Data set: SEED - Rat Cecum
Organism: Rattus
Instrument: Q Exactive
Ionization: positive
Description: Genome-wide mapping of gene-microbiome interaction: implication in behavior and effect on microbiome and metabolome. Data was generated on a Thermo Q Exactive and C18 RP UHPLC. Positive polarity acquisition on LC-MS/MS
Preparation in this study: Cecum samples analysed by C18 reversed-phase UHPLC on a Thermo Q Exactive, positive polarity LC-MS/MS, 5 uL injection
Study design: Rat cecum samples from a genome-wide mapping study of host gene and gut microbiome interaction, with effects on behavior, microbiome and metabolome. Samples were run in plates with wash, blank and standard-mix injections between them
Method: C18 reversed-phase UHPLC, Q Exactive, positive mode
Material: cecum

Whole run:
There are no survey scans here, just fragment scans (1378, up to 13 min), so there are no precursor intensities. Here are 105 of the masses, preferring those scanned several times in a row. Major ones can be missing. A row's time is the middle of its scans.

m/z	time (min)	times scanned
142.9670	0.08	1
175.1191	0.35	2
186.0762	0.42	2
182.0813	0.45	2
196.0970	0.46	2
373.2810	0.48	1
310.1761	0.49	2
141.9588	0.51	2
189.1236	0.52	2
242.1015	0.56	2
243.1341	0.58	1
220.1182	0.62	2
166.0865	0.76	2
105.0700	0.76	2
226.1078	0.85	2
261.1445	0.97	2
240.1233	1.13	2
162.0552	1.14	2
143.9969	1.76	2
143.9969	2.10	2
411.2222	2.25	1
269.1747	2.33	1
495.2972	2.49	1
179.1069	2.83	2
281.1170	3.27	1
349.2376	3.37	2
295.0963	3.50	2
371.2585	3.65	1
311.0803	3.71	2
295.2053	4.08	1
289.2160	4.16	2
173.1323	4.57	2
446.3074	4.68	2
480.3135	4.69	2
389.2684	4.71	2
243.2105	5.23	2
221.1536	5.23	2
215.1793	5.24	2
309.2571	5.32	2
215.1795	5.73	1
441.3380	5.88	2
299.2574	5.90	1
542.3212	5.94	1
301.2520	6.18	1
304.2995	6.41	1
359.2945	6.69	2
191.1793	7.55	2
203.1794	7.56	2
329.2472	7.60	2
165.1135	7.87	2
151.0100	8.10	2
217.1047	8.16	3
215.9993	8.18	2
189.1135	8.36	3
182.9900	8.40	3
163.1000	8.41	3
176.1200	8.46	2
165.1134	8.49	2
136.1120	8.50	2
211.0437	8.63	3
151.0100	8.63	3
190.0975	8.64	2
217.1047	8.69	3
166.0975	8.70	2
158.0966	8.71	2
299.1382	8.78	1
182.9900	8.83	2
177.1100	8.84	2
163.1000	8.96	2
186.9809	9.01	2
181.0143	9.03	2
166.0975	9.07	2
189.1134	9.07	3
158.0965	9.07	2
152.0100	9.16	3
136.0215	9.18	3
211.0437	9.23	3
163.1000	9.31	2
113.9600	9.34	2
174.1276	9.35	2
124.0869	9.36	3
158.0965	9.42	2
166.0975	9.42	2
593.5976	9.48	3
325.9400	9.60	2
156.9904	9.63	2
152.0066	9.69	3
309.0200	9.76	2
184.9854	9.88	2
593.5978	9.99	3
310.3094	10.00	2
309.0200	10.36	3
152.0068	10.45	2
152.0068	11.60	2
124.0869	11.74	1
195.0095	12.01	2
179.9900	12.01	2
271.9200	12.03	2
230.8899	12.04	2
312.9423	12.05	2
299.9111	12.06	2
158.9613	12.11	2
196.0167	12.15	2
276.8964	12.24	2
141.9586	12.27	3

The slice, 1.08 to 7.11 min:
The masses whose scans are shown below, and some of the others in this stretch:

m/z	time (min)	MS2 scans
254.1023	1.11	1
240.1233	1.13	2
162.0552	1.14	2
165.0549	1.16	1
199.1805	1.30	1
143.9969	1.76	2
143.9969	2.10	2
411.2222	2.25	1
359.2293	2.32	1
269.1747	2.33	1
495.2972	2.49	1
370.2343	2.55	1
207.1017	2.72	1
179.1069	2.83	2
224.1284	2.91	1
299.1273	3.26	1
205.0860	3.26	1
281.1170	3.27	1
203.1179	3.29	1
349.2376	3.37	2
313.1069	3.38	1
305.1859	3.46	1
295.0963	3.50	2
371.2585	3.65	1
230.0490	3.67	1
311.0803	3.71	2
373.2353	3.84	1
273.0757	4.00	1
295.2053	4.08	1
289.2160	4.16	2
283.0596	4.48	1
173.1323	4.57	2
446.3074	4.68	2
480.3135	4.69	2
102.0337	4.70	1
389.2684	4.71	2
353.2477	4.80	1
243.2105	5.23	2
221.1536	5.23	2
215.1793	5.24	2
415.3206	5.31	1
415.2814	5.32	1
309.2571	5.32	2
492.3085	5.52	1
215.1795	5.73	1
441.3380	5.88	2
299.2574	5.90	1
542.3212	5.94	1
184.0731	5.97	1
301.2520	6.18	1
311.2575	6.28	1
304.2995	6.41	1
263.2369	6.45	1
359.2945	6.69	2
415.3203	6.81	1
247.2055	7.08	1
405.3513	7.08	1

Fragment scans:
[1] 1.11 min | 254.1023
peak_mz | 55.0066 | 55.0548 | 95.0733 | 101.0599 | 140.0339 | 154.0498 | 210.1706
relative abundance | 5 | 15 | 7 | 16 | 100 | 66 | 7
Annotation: Ion formula C12H16NO5+; adduct and structure open. Confidence 0.99. Likely class: Pyridines and derivatives.
Peak assignments:
- 154.0498 = C7H8NO3+
- 140.0339 = C6H6NO3+
- 101.0599 = C5H9O2+
- 55.0548 = C4H7+

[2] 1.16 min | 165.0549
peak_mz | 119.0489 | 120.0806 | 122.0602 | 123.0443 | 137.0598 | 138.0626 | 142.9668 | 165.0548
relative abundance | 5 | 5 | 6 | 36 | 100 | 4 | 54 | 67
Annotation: Ion formula C9H9O3+; adduct and structure open. Confidence 0.97.
Peak assignments:
- 165.0548 = C9H9O3+ precursor
- 137.0598 = C8H9O2+ (CO lost)
- 123.0443 = C7H7O2+ (C2H2O lost)
- 119.0489 = C8H7O+ (CH2O2 lost)

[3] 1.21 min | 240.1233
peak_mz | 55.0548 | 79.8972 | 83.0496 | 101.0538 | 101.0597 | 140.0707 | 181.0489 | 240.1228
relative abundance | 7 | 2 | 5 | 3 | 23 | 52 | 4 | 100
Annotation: Ion formula C12H18NO4+; adduct and structure open. Confidence 0.99.
Structure candidates for C12H17NO4 [M+H]+, most likely first:
- CCc1c(O)c(=O)ccn1CCCCC(=O)O (in silico), p=17%
- none of these, p=83%
Peak assignments:
- 240.1228 = C12H18NO4+ precursor
- 181.0489 = C9H9O4+ (C3H9N lost)
- 140.0707 = C7H10NO2+
- 101.0597 = C5H9O2+
- 83.0496 = C5H7O+
- 55.0548 = C4H7+

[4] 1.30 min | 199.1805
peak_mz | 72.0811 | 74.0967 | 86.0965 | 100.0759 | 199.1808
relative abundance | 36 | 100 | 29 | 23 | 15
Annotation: C11H23N2O+; most likely C11H22N2O as [M+H]+. No structure assigned. Confidence 0.91. Likely class: Carboxylic acids and derivatives.
Structure candidates for C11H22N2O [M+H]+, most likely first:
- 3-cyclohexyl-1,1-diethylurea, CCN(CC)C(=O)NC1CCCCC1, p=7%
- N,N-diethyl-2-(3-methylbut-3-enylamino)acetamide, C=C(C)CCNCC(=O)N(CC)CC, p=5%
- none of these, p=88%
Peak assignments:
- 199.1808 = C11H23N2O+ precursor
- 100.0759 = C5H10NO+ (C6H13N lost)
- 86.0965 = C5H12N+
- 74.0967 = C4H12N+
- 72.0811 = C4H10N+

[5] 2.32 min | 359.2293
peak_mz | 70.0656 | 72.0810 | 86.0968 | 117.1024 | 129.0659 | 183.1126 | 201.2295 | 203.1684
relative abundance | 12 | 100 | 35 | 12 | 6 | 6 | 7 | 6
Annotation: C16H31N4O5+; most likely C16H30N4O5 as [M+H]+. No structure assigned. Confidence 0.96.
Peak assignments:
- 183.1126 = C9H15N2O2+
- 129.0659 = C5H9N2O2+
- 117.1024 = C5H13N2O+
- 86.0968 = C5H12N+
- 72.0810 = C4H10N+
- 70.0656 = C4H8N+

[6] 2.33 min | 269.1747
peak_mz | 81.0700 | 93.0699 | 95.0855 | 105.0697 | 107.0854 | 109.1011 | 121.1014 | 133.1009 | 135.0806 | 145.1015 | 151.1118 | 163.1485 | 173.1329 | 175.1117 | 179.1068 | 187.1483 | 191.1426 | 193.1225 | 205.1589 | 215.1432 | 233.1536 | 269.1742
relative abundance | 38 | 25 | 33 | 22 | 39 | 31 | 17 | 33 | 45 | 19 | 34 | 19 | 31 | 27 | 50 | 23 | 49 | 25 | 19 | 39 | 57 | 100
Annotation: Level 3: related to the [M+H-H2O]+ ion of Dihydroartemisinin, CC1CCC2C(C)C(O)OC3OC4(C)CCC1C32OO4, with +H2 (+2.0157 Da). That gives C15H25O4+. Treat the relationship as a lead only.
Peak assignments:
- 269.1742 = C15H25O4+ precursor
- 233.1536 = C15H21O2+ (2 H2O lost)
- 215.1432 = C15H19O+ (3 H2O lost)
- 205.1589 = C14H21O+ (CH2O2 + H2O lost)
- 193.1225 = C12H17O2+ (C3H8O2 lost)
- 191.1426 = C13H19O+ (C2H6O3 lost)
- 187.1483 = C14H19+
- 175.1117 = C12H15O+
- 173.1329 = C13H17+
- 163.1485 = C12H19+
- 151.1118 = C10H15O+
- 145.1015 = C11H13+
- 135.0806 = C9H11O+
- 133.1009 = C10H13+
- 121.1014 = C9H13+
- 109.1011 = C8H13+
- 107.0854 = C8H11+
- 105.0697 = C8H9+
- 95.0855 = C7H11+
- 93.0699 = C7H9+
- 81.0700 = C6H9+

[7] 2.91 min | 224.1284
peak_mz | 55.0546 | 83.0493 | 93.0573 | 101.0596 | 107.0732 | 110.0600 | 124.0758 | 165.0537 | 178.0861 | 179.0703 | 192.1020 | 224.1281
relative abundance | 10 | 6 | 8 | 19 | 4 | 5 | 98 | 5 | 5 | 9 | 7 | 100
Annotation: Ion formula C12H18NO3+; adduct and structure open. Confidence 1.00.
Peak assignments:
- 224.1281 = C12H18NO3+ precursor
- 192.1020 = C11H14NO2+ (CH4O lost)
- 179.0703 = C10H11O3+ (C2H7N lost)
- 178.0861 = C10H12NO2+ (C2H6O lost)
- 165.0537 = C9H9O3+ (C3H9N lost)
- 124.0758 = C7H10NO+
- 110.0600 = C6H8NO+
- 101.0596 = C5H9O2+
- 83.0493 = C5H7O+
- 55.0546 = C4H7+

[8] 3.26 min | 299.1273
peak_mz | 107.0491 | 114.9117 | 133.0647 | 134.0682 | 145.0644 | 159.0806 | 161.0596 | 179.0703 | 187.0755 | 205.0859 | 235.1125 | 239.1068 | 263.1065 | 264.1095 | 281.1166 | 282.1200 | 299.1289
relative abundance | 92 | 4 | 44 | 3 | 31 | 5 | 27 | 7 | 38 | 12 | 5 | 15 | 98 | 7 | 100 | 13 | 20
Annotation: C18H18O4, seen as [M+H]+. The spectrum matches Enterolactone, O=C1OCC(Cc2cccc(O)c2)C1Cc1cccc(O)c1 (MSI level 2).
Peak assignments:
- 299.1289 = C18H19O4+ precursor
- 281.1166 = C18H17O3+ (H2O lost)
- 263.1065 = C18H15O2+ (2 H2O lost)
- 239.1068 = C16H15O2+ (C2H4O2 lost)
- 235.1125 = C17H15O+ (CH2O2 + H2O lost)
- 205.0859 = C12H13O3+ (C6H6O lost)
- 187.0755 = C12H11O2+
- 179.0703 = C10H11O3+
- 161.0596 = C10H9O2+
- 159.0806 = C11H11O+
- 145.0644 = C10H9O+
- 133.0647 = C9H9O+
- 107.0491 = C7H7O+ (*Cc1cccc(O)c1)

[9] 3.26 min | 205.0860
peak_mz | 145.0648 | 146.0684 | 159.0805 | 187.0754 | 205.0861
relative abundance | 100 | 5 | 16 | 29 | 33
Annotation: Ion formula C12H13O3+; adduct and structure open. Confidence 1.00.
Peak assignments:
- 205.0861 = C12H13O3+ precursor
- 187.0754 = C12H11O2+ (H2O lost)
- 159.0805 = C11H11O+ (CH2O2 lost)
- 145.0648 = C10H9O+ (C2H4O2 lost)

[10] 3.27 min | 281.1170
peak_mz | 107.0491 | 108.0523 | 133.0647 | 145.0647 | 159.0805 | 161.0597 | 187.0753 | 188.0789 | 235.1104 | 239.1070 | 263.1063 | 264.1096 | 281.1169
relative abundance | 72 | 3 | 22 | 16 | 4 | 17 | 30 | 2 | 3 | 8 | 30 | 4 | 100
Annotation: Appears at about the same time as scan 8, and together they fit one molecule, C18H18O4, as [M+H]+ there and [M+H-H2O]+ here. So this ion is probably C18H17O3+.
Peak assignments:
- 281.1169 = C18H17O3+ precursor
- 263.1063 = C18H15O2+ (H2O lost)
- 239.1070 = C16H15O2+ (C2H2O lost)
- 187.0753 = C12H11O2+ (C6H6O lost)
- 161.0597 = C10H9O2+
- 159.0805 = C11H11O+
- 145.0647 = C10H9O+
- 133.0647 = C9H9O+
- 107.0491 = C7H7O+

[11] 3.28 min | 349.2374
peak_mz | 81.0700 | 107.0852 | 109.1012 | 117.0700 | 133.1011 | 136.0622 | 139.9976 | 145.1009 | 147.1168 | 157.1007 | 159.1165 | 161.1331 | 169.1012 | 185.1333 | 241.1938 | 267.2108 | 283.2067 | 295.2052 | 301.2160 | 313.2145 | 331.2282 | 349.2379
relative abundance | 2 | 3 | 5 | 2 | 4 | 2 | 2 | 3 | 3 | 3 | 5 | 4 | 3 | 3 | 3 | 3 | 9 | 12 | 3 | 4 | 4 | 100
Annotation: Ion formula C21H33O4+; adduct and structure open. Confidence 1.00.
Peak assignments:
- 349.2379 = C21H33O4+ precursor
- 301.2160 = C20H29O2+ (CH4O2 lost)
- 295.2052 = C21H27O+ (3 H2O lost)
- 283.2067 = C20H27O+
- 267.2108 = C20H27+
- 185.1333 = C14H17+
- 169.1012 = C13H13+
- 161.1331 = C12H17+
- 159.1165 = C12H15+
- 157.1007 = C12H13+
- 147.1168 = C11H15+
- 145.1009 = C11H13+
- 133.1011 = C10H13+
- 117.0700 = C9H9+
- 109.1012 = C8H13+
- 107.0852 = C8H11+
- 81.0700 = C6H9+

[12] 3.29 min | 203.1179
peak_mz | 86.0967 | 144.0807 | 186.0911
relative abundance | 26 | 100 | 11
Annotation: C12H15N2O+; most likely C12H14N2O as [M+H]+. No structure assigned. Confidence 0.98.
Structure candidates for C12H14N2O [M+H]+, most likely first:
- N-Acetyltryptamine, CC(=O)NCCc1c[nH]c2ccccc12, p=19%
- none of these, p=81%
Peak assignments:
- 186.0911 = C12H12NO+ (NH3 lost)
- 144.0807 = C10H10N+ (C2H5NO lost)

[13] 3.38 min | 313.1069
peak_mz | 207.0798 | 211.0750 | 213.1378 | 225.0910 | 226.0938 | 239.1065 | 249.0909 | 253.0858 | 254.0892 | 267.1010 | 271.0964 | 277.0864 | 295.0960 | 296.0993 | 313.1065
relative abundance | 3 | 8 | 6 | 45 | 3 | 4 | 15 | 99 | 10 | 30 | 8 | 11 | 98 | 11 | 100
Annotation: Ion formula C18H17O5+; adduct and structure open. Confidence 1.00.
Peak assignments:
- 313.1065 = C18H17O5+ precursor
- 295.0960 = C18H15O4+ (H2O lost)
- 277.0864 = C18H13O3+ (2 H2O lost)
- 271.0964 = C16H15O4+ (C2H2O lost)
- 267.1010 = C17H15O3+ (CH2O2 lost)
- 253.0858 = C16H13O3+ (C2H4O2 lost)
- 249.0909 = C17H13O2+ (CH2O2 + H2O lost)
- 225.0910 = C15H13O2+ (C3H4O3 lost)
- 211.0750 = C14H11O2+

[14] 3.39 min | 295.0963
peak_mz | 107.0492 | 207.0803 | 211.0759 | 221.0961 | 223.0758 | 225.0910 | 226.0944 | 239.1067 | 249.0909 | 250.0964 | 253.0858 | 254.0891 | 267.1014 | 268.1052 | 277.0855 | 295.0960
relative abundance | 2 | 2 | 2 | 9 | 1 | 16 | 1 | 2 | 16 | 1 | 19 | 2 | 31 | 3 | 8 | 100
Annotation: Ion formula C18H15O4+; adduct and structure open. Confidence 1.00.
Peak assignments:
- 295.0960 = C18H15O4+ precursor
- 277.0855 = C18H13O3+ (H2O lost)
- 267.1014 = C17H15O3+ (CO lost)
- 253.0858 = C16H13O3+ (C2H2O lost)
- 249.0909 = C17H13O2+ (CH2O2 lost)
- 239.1067 = C16H15O2+ (C2O2 lost)
- 225.0910 = C15H13O2+ (C3H2O2 lost)
- 223.0758 = C15H11O2+ (C3H4O2 lost)
- 221.0961 = C16H13O+ (C2H2O3 lost)
- 211.0759 = C14H11O2+ (C4H4O2 lost)
- 207.0803 = C15H11O+ (C3H4O3 lost)
- 107.0492 = C7H7O+

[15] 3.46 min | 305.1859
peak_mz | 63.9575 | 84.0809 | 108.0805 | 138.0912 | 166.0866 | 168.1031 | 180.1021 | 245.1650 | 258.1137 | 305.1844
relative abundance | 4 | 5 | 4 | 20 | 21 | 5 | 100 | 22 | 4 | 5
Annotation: Ion formula C17H25N2O3+; adduct and structure open. Confidence 0.98.
Peak assignments:
- 305.1844 = C17H25N2O3+ precursor
- 245.1650 = C15H21N2O+ (C2H4O2 lost)
- 180.1021 = C10H14NO2+
- 166.0866 = C9H12NO2+
- 138.0912 = C8H12NO+
- 108.0805 = C7H10N+
- 84.0809 = C5H10N+

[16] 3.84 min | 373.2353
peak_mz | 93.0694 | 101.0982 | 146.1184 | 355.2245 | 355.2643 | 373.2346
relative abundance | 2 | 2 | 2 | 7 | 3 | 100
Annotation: Ion formula C21H34NaO4+; adduct and structure open. Confidence 0.95.
Structure candidates for C21H34O4 [M+Na]+, most likely first:
- 5-trans U-46619, CCCCCC(O)C=CC1C2CC(CO2)C1CC=CCCCC(=O)O, p=24%
- CCCCCC(C)(O)C=CC1C(O)CC2OC(=O)CCCC=CCC21, p=6%
- none of these, p=70%
Peak assignments:
- 373.2346 = C21H34NaO4+ precursor
- 355.2245 = C21H32NaO3+ (H2O lost)
- 93.0694 = C7H9+

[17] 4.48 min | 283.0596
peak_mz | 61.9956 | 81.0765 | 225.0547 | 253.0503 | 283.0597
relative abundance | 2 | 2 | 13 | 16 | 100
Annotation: C16H11O5+; most likely C16H10O5 as [M+H]+. No structure assigned. Confidence 0.94.
Structure candidates for C16H10O5 [M+H]+, most likely first:
- Pseudobaptigenin, O=c1c(-c2ccc3c(c2)OCO3)coc2cc(O)ccc12, p=38%
- Dehydromaackiain, Oc1ccc2c(c1)OCc1c-2oc2cc3c(cc12)OCO3, p=4%
- 3-(1,3-benzodioxol-5-yl)-6-hydroxychromen-2-one, O=c1oc2ccc(O)cc2cc1-c1ccc2c(c1)OCO2, p=3%
- none of these, p=55%
Peak assignments:
- 283.0597 = C16H11O5+ precursor
- 253.0503 = C15H9O4+ (CH2O lost)
- 225.0547 = C14H9O3+ (C2H2O2 lost)

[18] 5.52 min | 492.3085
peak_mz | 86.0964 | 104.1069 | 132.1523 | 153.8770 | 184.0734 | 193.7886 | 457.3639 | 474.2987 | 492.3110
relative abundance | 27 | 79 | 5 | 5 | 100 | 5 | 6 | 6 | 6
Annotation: Lipid: LPC 16:2 (C24H46NO7P, [M+H]+). Double-bond position and branching are not determined.
Peak assignments:
- 492.3110 = C24H47NO7P+ precursor
- 474.2987 = C24H45NO6P+ (H2O lost)
- 184.0734 = C5H15NO4P+
- 104.1069 = C5H14NO+
- 86.0964 = C5H12N+

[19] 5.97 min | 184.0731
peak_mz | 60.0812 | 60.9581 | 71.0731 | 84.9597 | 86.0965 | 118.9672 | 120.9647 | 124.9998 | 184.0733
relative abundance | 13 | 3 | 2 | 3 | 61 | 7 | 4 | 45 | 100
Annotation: Ion formula C5H15NO4P+; adduct and structure open. Possibly formed in the source. Confidence 1.00.
Peak assignments:
- 184.0733 = C5H15NO4P+ precursor
- 124.9998 = C2H6O4P+ (C3H9N lost)
- 86.0965 = C5H12N+ (H3PO4 lost)
- 60.0812 = C3H10N+

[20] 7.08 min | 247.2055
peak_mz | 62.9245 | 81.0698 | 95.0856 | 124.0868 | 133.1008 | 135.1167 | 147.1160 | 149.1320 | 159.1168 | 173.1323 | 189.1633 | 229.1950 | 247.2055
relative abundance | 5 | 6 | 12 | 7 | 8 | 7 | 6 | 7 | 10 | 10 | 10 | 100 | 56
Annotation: Ion formula C17H27O+; adduct and structure open. Confidence 1.00.
Structure candidates for C17H26O [M+H]+, most likely first:
- CC(=O)CC1(C)C2CC3(CC=C2C)C(C)CCC13, p=13%
- CCC=CCC=CCC=CCC=CCCC(C)=O (in silico), p=3%
- none of these, p=84%
Peak assignments:
- 247.2055 = C17H27O+ precursor
- 229.1950 = C17H25+ (H2O lost)
- 189.1633 = C14H21+ (C3H6O lost)
- 173.1323 = C13H17+ (C4H10O lost)
- 159.1168 = C12H15+ (C5H12O lost)
- 149.1320 = C11H17+ (C6H10O lost)
- 147.1160 = C11H15+
- 135.1167 = C10H15+
- 133.1008 = C10H13+
- 95.0856 = C7H11+
- 81.0698 = C6H9+

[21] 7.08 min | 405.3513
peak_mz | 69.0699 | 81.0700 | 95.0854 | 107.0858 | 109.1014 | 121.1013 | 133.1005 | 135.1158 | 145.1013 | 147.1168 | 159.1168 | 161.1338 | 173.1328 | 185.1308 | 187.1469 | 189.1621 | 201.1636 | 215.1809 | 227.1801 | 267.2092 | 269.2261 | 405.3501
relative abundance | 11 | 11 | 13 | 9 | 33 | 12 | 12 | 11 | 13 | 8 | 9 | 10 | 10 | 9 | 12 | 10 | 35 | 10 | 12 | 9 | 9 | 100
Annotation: Ion formula C30H45+; adduct and structure open. Confidence 0.98.
Structure candidates for C30H48O2 [M+H-2H2O]+, most likely first:
- Ganodermadiol, CC(=CCCC(C)C1CCC2(C)C3=CCC4C(C)(CCC(O)C4(C)C)C3=CCC12C)CO, p=11%
- none of these, p=89%
Peak assignments:
- 405.3501 = C30H45+ precursor
- 269.2261 = C20H29+
- 227.1801 = C17H23+
- 201.1636 = C15H21+
- 173.1328 = C13H17+
- 159.1168 = C12H15+
- 147.1168 = C11H15+
- 145.1013 = C11H13+
- 133.1005 = C10H13+
- 121.1013 = C9H13+
- 109.1014 = C8H13+
- 107.0858 = C8H11+
- 95.0854 = C7H11+
- 81.0700 = C6H9+
- 69.0699 = C5H9+

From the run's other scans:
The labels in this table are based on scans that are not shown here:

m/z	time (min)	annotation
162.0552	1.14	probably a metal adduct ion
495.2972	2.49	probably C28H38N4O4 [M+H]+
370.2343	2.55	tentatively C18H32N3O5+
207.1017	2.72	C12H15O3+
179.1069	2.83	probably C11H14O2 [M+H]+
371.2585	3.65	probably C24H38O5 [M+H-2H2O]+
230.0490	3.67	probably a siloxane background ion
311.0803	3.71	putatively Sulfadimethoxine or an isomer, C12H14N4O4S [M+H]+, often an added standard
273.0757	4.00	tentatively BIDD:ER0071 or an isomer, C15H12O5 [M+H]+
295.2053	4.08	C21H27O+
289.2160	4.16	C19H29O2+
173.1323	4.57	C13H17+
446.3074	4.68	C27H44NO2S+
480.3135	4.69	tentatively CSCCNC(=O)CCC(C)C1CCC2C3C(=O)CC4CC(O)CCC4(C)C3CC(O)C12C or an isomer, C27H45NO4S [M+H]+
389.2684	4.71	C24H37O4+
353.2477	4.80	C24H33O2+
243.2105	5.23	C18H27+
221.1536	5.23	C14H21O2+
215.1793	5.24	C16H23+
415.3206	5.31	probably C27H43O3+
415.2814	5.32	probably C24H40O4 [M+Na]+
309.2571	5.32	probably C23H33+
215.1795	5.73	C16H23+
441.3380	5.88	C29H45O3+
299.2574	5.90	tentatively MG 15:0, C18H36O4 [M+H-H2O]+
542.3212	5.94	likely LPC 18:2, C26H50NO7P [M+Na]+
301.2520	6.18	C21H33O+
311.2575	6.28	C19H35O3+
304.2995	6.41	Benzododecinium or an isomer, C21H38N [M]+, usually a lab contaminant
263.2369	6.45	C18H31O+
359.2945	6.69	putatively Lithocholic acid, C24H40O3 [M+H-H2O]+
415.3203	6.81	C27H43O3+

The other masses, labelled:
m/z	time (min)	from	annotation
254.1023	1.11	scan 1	C12H16NO5+
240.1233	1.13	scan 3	C12H18NO4+
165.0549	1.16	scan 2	C9H9O3+
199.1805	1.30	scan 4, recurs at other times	probably C11H22N2O [M+H]+ (perhaps background, or a peak's tail)
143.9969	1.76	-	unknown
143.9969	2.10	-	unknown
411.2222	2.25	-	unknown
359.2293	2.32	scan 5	probably C16H30N4O5 [M+H]+
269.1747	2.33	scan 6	C15H25O4+
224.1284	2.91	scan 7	C12H18NO3+
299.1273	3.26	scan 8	putatively Enterolactone, C18H18O4 [M+H]+
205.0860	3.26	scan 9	C12H13O3+
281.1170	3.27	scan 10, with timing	probably [M+H-H2O]+ of the molecule that gives 299.1273 (putatively Enterolactone)
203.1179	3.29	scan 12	probably C12H14N2O [M+H]+
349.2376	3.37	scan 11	C21H33O4+
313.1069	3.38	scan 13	C18H17O5+
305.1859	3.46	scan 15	C17H25N2O3+
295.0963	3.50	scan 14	C18H15O4+
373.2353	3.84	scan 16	C21H34NaO4+
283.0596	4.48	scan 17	probably C16H10O5 [M+H]+
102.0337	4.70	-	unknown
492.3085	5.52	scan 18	LPC 16:2, C24H46NO7P [M+H]+
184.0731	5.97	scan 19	C5H15NO4P+
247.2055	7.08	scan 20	C17H27O+
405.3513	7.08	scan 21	C30H45+

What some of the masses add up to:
- At 3.26 min, 2 masses probably come from one molecule, putatively Enterolactone (C18H18O4): 299.1273 [M+H]+ and 281.1170 [M+H-H2O]+.